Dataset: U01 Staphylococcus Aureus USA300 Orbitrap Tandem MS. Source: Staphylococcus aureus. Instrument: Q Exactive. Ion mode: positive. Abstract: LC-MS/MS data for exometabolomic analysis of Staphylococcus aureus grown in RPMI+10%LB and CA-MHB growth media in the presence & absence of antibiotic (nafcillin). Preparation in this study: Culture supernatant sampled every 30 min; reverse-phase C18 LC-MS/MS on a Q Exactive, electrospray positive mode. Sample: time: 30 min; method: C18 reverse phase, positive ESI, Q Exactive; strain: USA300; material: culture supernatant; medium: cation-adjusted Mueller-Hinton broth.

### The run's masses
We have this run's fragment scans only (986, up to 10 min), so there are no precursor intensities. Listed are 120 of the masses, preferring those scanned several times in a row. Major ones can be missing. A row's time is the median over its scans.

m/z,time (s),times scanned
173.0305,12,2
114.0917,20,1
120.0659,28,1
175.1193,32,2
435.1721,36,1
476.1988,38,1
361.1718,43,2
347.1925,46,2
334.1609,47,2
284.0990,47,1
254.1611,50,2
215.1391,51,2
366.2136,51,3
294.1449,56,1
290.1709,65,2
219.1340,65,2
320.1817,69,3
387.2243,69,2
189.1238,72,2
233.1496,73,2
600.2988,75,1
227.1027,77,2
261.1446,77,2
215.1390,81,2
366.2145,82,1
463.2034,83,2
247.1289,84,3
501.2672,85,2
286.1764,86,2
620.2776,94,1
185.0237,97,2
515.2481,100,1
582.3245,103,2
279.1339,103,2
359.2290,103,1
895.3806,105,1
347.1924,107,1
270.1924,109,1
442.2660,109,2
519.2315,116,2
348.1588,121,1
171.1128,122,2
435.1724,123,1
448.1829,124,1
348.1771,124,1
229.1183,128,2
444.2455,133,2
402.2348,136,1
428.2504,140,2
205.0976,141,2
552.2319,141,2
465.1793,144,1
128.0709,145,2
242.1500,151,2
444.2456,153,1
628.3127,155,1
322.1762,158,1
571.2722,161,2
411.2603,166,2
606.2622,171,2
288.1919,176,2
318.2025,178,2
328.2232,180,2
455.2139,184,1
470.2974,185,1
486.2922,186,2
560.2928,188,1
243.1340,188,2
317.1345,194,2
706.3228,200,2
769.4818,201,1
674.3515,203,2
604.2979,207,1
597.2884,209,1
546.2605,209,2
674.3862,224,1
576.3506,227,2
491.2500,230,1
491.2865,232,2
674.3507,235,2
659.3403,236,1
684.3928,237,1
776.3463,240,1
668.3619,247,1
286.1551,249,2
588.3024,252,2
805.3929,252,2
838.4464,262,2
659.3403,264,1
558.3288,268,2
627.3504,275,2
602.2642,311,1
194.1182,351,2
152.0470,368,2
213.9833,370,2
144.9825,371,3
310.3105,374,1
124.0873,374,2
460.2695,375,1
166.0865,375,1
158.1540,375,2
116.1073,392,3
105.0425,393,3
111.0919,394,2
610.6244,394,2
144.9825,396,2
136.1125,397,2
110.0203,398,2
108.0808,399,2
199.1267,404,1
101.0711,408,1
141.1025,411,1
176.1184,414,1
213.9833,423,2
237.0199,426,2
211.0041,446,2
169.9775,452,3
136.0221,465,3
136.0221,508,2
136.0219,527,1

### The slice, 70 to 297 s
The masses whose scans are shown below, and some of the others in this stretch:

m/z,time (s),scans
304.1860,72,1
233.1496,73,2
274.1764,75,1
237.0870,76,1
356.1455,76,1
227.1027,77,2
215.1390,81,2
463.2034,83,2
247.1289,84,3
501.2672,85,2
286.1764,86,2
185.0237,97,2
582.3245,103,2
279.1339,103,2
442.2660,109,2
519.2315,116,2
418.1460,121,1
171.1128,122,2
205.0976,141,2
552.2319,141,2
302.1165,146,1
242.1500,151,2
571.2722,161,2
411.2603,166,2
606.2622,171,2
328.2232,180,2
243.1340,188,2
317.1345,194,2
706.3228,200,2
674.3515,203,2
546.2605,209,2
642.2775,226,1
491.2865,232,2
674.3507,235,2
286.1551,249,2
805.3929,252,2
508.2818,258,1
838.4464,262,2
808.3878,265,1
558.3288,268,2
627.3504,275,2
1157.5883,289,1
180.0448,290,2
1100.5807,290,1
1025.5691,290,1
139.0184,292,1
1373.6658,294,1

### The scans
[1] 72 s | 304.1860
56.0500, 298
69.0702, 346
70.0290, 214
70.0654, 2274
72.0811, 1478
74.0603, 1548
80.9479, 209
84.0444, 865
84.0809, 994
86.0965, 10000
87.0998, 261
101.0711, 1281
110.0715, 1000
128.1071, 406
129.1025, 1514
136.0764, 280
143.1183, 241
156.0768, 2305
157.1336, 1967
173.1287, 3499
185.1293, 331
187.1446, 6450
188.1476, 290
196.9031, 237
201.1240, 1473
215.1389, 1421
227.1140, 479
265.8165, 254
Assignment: Ion C13H26N3O5+, likely [M+H]+ of C13H25N3O5; structure open. Likely class: Polypeptides.
Peak formulas, by exact mass:
- m/z 70.0654 C4H8N+
- m/z 72.0811 C4H10N+
- m/z 74.0603 C3H8NO+
- m/z 84.0444 C4H6NO+
- m/z 84.0809 C5H10N+
- m/z 86.0965 C5H12N+
- m/z 101.0711 C4H9N2O+
- m/z 110.0715 C5H8N3+
- m/z 128.1071 C7H14NO+
- m/z 129.1025 C6H13N2O+
- m/z 156.0768 C6H10N3O2+
- m/z 157.1336 C8H17N2O+
- m/z 173.1287 C8H17N2O2+
- m/z 187.1446 C9H19N2O2+
- m/z 201.1240 C9H17N2O3+
- m/z 215.1389 C10H19N2O3+ loss of C3H7NO2

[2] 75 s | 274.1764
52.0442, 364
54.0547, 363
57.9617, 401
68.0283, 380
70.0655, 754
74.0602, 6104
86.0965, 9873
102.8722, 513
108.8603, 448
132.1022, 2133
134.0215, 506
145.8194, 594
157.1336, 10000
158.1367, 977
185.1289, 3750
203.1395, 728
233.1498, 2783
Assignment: Ion C12H24N3O4+, likely [M+H]+ of C12H23N3O4; structure open.
Chance of each structure for C12H23N3O4 [M+H]+:
- Ala-Ala-Ile, CCC(C)C(NC(=O)C(C)NC(=O)C(C)N)C(=O)O, p=0.12
- something else, p=0.88
Peak formulas, by exact mass:
- m/z 70.0655 C4H8N+
- m/z 74.0602 C3H8NO+
- m/z 86.0965 C5H12N+
- m/z 132.1022 C6H14NO2+
- m/z 157.1336 C8H17N2O+
- m/z 185.1289 C9H17N2O2+ loss of C3H7NO2
- m/z 203.1395 C9H19N2O3+ loss of C3H5NO
- m/z 233.1498 C10H21N2O4+ loss of C2H3N

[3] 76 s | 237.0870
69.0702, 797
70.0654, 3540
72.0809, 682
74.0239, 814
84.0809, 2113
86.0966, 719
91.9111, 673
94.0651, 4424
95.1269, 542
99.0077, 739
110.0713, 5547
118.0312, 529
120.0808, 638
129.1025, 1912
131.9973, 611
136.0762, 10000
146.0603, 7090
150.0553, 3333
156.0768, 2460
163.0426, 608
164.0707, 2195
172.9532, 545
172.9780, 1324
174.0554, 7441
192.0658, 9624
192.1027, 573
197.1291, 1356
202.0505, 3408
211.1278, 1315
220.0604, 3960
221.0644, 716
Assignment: [M+H]+ of C11H12N2O4. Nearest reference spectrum Formylkynurenine, NC(CC(=O)c1ccccc1NC=O)C(=O)O; the fit is partial, so an isomer is as likely. Class: Organic oxygen compounds > Organooxygen compounds.
Peak formulas, by exact mass:
- m/z 70.0654 C4H8N+
- m/z 74.0239 C2H4NO2+
- m/z 84.0809 C5H10N+
- m/z 94.0651 C6H8N+
- m/z 99.0077 C4H3O3+
- m/z 136.0762 C8H10NO+
- m/z 146.0603 C9H8NO+ loss of C2H5NO3
- m/z 150.0553 C8H8NO2+ loss of C3H5NO2
- m/z 164.0707 C9H10NO2+ loss of C2H3NO2
- m/z 174.0554 C10H8NO2+ loss of CH5NO2
- m/z 192.0658 C10H10NO3+ loss of CH3NO
- m/z 202.0505 C11H8NO3+ loss of H2O + NH3
- m/z 220.0604 C11H10NO4+ loss of NH3

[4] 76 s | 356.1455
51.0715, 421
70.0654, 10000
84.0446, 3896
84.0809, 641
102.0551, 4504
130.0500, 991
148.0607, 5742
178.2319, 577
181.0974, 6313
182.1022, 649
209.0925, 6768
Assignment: Ion C15H22N3O7+, likely [M+H]+ of C15H21N3O7; structure open. Likely class: Polypeptides.
Chance of each structure:
- O=C(O)CCC(NC(=O)C1CCCN1C(=O)C1CCC(=O)N1)C(=O)O as [M+H]+ (in silico), p=0.18
- Glu-Pro-Glu, NC(CCC(=O)O)C(=O)N1CCCC1C(=O)NC(CCC(=O)O)C(=O)O as [M+H-H2O]+, p=0.04
- something else, p=0.78
Peak formulas, by exact mass:
- m/z 70.0654 C4H8N+
- m/z 84.0446 C4H6NO+
- m/z 84.0809 C5H10N+
- m/z 102.0551 C4H8NO2+
- m/z 130.0500 C5H8NO3+
- m/z 148.0607 C5H10NO4+
- m/z 181.0974 C9H13N2O2+
- m/z 209.0925 C10H13N2O3+

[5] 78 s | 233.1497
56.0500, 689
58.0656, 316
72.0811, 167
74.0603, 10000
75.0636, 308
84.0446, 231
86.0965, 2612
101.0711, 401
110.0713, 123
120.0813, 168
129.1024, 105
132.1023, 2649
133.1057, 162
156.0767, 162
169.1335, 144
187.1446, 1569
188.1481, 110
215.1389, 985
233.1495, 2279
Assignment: Ion formula C10H21N2O4+; adduct and structure open. Likely class: Carboxylic acids and derivatives.
Peak formulas, by exact mass:
- m/z 56.0500 C3H6N+
- m/z 74.0603 C3H8NO+
- m/z 86.0965 C5H12N+
- m/z 101.0711 C4H9N2O+
- m/z 132.1023 C6H14NO2+
- m/z 187.1446 C9H19N2O2+ loss of CH2O2
- m/z 215.1389 C10H19N2O3+ loss of H2O
- m/z 233.1495 precursor

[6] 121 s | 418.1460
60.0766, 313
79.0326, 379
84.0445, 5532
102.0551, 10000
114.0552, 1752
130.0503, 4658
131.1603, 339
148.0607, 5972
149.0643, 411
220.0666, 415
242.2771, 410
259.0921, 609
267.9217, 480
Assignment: Ion C16H24N3O10+, likely [M+H]+ of C16H23N3O10; structure open.
Peak formulas, by exact mass:
- m/z 84.0445 C4H6NO+
- m/z 102.0551 C4H8NO2+
- m/z 114.0552 C5H8NO2+
- m/z 130.0503 C5H8NO3+
- m/z 148.0607 C5H10NO4+
- m/z 259.0921 C10H15N2O6+

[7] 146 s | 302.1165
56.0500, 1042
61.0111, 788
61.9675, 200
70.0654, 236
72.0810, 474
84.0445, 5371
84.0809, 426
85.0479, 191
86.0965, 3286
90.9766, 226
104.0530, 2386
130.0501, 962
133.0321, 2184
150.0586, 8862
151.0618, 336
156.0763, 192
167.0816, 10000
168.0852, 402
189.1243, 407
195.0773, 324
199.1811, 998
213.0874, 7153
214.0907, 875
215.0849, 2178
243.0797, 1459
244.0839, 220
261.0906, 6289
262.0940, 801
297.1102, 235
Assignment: Tentative composition C12H20N3O4S+. This ion alone may not settle the call.
Peak formulas, by exact mass:
- m/z 56.0500 C3H6N+
- m/z 61.0111 C2H5S+
- m/z 72.0810 C4H10N+
- m/z 84.0445 C4H6NO+
- m/z 84.0809 C5H10N+
- m/z 86.0965 C5H12N+
- m/z 104.0530 C4H10NS+
- m/z 130.0501 C5H8NO3+
- m/z 133.0321 C5H9O2S+
- m/z 150.0586 C5H12NO2S+
- m/z 167.0816 C8H11N2O2+
- m/z 189.1243 C8H17N2O3+
- m/z 213.0874 C9H13N2O4+ loss of C3H7NS
- m/z 215.0849 C9H15N2O2S+ loss of C3H5NO2
- m/z 243.0797 C10H15N2O3S+ loss of C2H5NO
- m/z 261.0906 C10H17N2O4S+ loss of C2H3N

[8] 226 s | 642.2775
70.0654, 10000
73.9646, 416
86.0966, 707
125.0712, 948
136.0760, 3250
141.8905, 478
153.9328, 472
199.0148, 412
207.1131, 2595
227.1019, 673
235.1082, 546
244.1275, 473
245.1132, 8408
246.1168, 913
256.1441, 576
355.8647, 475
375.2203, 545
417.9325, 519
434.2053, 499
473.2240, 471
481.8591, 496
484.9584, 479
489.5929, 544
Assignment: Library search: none. Formula: undetermined. Small ions: 136.0760 C8H10NO+, 125.0712 C6H9N2O+, 86.0966 C5H12N+, 70.0654 C4H8N+. Possible markers: 136.0760 (tyrosine immonium), 70.0654 (proline immonium).

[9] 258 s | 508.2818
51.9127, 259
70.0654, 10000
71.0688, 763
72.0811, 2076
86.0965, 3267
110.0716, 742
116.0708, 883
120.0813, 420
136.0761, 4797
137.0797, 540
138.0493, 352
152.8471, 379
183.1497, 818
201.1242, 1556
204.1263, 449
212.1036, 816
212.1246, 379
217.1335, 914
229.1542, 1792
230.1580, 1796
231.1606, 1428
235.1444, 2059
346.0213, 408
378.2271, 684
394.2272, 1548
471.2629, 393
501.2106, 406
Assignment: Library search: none. Formula: undetermined. Small ions: 136.0761 C8H10NO+, 116.0708 C5H10NO2+, 110.0716 C5H8N3+, 86.0965 C5H12N+, 72.0811 C4H10N+, 70.0654 C4H8N+. Possible markers: 136.0761 (tyrosine immonium), 86.0965 (leucine or isoleucine immonium), 70.0654 (proline immonium).

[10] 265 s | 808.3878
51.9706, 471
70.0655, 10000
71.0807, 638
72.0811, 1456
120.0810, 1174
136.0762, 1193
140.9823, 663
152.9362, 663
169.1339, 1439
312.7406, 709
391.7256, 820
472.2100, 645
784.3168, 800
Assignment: Tentative composition C40H54N7O11+.
Peak formulas, by exact mass:
- m/z 70.0655 C4H8N+
- m/z 72.0811 C4H10N+
- m/z 120.0810 C8H10N+
- m/z 136.0762 C8H10NO+
- m/z 169.1339 C9H17N2O+

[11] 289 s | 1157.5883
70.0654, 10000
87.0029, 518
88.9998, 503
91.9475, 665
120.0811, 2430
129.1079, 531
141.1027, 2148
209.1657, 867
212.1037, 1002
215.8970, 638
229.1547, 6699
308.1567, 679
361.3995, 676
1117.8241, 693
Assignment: Tentative composition C53H81N12O17+.
Peak formulas, by exact mass:
- m/z 70.0654 C4H8N+
- m/z 120.0811 C8H10N+
- m/z 141.1027 C7H13N2O+
- m/z 209.1657 C12H21N2O+
- m/z 212.1037 C9H14N3O3+
- m/z 229.1547 C11H21N2O3+
- m/z 308.1567 C10H22N5O6+

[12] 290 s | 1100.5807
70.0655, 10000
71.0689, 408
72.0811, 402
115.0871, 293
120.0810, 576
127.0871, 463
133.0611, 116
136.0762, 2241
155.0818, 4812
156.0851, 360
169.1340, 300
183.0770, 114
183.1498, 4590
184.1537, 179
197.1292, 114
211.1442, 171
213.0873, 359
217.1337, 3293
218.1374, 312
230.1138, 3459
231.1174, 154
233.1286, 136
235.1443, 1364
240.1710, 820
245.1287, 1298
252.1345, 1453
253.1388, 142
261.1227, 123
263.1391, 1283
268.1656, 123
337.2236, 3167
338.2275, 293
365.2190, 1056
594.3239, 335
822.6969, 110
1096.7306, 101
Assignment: [M+H]+ of C55H77N11O13; a weak lead is CCC(C)C(NC(=O)C1CCCN1C(=O)CNC(=O)C1CCCN1C(=O)C(Cc1ccccc1)NC(=O)C1CCCN1C(=O)C(Cc1ccc(O)cc1)NC(=O)C(N)C(C)C)C(=O)N1CCCC1C(=O)NC(CC(N)=O)C(=O)O or something close to it. Likely class: Carboxylic acids and derivatives.
Peak formulas, by exact mass:
- m/z 70.0655 C4H8N+
- m/z 72.0811 C4H10N+
- m/z 120.0810 C8H10N+
- m/z 127.0871 C6H11N2O+
- m/z 136.0762 C8H10NO+
- m/z 155.0818 C7H11N2O2+
- m/z 183.1498 C10H19N2O+
- m/z 217.1337 C13H17N2O+
- m/z 230.1138 C9H16N3O4+
- m/z 235.1443 C13H19N2O2+
- m/z 240.1710 C12H22N3O2+
- m/z 245.1287 C14H17N2O2+
- m/z 252.1345 C12H18N3O3+
- m/z 263.1391 C14H19N2O3+
- m/z 365.2190 C18H29N4O4+

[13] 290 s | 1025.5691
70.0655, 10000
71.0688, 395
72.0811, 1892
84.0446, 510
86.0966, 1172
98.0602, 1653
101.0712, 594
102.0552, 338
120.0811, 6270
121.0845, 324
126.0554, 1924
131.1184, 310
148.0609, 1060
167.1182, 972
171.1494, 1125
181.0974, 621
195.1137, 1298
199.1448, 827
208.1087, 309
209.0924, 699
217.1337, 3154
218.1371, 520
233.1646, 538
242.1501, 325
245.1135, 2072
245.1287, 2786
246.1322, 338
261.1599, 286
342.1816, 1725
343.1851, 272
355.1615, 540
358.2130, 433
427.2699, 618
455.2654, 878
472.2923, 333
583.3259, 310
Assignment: Ion C50H77N10O13+, likely [M+H]+ of C50H76N10O13; structure open.
Peak formulas, by exact mass:
- m/z 70.0655 C4H8N+
- m/z 72.0811 C4H10N+
- m/z 84.0446 C4H6NO+
- m/z 86.0966 C5H12N+
- m/z 98.0602 C5H8NO+
- m/z 101.0712 C4H9N2O+
- m/z 120.0811 C8H10N+
- m/z 126.0554 C6H8NO2+
- m/z 148.0609 C5H10NO4+
- m/z 167.1182 C9H15N2O+
- m/z 171.1494 C9H19N2O+
- m/z 181.0974 C9H13N2O2+
- m/z 195.1137 C10H15N2O2+
- m/z 199.1448 C10H19N2O2+
- m/z 209.0924 C10H13N2O3+
- m/z 217.1337 C13H17N2O+
- m/z 233.1646 C14H21N2O+
- m/z 245.1135 C10H17N2O5+
- m/z 245.1287 C14H17N2O2+
- m/z 342.1816 C19H24N3O3+
- m/z 358.2130 C20H28N3O3+

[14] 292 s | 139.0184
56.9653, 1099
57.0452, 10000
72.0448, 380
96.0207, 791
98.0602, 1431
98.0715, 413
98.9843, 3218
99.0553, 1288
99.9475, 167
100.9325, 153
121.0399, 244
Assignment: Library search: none. Formula: undetermined. Small ions: 57.0452 C2H5N2+.

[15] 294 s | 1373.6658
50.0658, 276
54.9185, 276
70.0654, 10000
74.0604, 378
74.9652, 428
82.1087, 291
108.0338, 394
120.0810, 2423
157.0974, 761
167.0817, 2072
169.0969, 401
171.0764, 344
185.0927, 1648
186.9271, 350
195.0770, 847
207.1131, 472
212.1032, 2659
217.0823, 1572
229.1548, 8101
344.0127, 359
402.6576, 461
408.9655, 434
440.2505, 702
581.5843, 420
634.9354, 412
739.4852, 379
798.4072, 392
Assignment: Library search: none. Formula: undetermined. Small ions: 167.0817 C8H11N2O2+, 157.0974 C7H13N2O2+, 120.0810 C8H10N+, 70.0654 C4H8N+. Possible markers: 120.0810 (phenylalanine immonium), 70.0654 (proline immonium).

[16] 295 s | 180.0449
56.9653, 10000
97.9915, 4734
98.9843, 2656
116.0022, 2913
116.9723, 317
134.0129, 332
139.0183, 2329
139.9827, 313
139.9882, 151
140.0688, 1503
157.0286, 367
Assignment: Probably not a sample metabolite as such: calcium adduct ion, CaC6H10N3O+.

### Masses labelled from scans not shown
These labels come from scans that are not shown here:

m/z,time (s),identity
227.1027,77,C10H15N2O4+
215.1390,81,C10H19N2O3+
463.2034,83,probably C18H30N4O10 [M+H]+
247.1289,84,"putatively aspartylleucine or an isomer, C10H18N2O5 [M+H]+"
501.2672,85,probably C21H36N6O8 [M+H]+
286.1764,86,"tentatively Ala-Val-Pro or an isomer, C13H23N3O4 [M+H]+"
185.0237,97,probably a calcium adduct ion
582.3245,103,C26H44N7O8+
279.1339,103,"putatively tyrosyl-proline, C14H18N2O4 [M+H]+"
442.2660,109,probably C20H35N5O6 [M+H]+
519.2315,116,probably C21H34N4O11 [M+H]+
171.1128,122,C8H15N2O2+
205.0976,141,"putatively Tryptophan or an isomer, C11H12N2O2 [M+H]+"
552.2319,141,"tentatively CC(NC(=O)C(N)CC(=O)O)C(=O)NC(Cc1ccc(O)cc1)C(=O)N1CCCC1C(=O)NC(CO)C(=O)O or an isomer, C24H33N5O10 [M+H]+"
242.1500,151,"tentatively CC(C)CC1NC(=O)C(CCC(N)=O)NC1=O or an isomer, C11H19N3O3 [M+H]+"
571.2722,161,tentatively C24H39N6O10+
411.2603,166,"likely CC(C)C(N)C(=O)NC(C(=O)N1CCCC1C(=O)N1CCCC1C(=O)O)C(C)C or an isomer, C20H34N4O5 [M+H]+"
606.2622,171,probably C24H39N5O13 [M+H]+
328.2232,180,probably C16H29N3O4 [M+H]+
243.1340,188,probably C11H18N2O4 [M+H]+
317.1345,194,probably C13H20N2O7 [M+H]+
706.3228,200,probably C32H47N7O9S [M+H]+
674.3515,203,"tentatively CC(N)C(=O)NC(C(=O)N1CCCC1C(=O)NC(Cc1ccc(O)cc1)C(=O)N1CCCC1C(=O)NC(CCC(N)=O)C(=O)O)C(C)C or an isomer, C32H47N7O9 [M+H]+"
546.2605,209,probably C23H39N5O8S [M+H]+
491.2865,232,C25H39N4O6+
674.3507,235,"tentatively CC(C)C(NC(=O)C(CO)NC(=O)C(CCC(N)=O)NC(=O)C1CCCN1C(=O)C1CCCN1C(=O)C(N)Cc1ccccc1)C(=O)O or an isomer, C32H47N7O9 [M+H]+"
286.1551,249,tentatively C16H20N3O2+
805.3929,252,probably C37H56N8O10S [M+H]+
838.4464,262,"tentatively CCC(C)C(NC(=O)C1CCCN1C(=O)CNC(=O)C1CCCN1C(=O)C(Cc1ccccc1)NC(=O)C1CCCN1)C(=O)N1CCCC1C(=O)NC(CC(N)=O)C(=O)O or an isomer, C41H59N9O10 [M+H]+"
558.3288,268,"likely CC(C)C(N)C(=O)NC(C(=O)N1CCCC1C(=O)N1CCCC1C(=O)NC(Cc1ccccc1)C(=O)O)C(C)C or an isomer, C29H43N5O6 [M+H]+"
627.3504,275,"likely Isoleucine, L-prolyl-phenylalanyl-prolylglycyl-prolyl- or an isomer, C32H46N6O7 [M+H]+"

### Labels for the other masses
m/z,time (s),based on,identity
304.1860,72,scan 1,probably C13H25N3O5 [M+H]+
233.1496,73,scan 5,C10H21N2O4+
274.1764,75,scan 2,probably C12H23N3O4 [M+H]+
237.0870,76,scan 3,"tentatively Formylkynurenine or an isomer, C11H12N2O4 [M+H]+"
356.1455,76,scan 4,probably C15H21N3O7 [M+H]+
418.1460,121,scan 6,probably C16H23N3O10 [M+H]+
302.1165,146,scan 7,tentatively C12H20N3O4S+
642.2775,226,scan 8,unknown
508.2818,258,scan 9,unknown
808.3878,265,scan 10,tentatively C40H54N7O11+
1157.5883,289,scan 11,tentatively C53H81N12O17+
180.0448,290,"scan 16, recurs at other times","probably a calcium adduct ion (perhaps background, or a peak's tail)"
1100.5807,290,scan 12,"tentatively CCC(C)C(NC(=O)C1CCCN1C(=O)CNC(=O)C1CCCN1C(=O)C(Cc1ccccc1)NC(=O)C1CCCN1C(=O)C(Cc1ccc(O)cc1)NC(=O)C(N)C(C)C)C(=O)N1CCCC1C(=O)NC(CC(N)=O)C(=O)O or an isomer, C55H77N11O13 [M+H]+"
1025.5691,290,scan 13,probably C50H76N10O13 [M+H]+
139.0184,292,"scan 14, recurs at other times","unknown (perhaps background, or a peak's tail)"
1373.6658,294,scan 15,unknown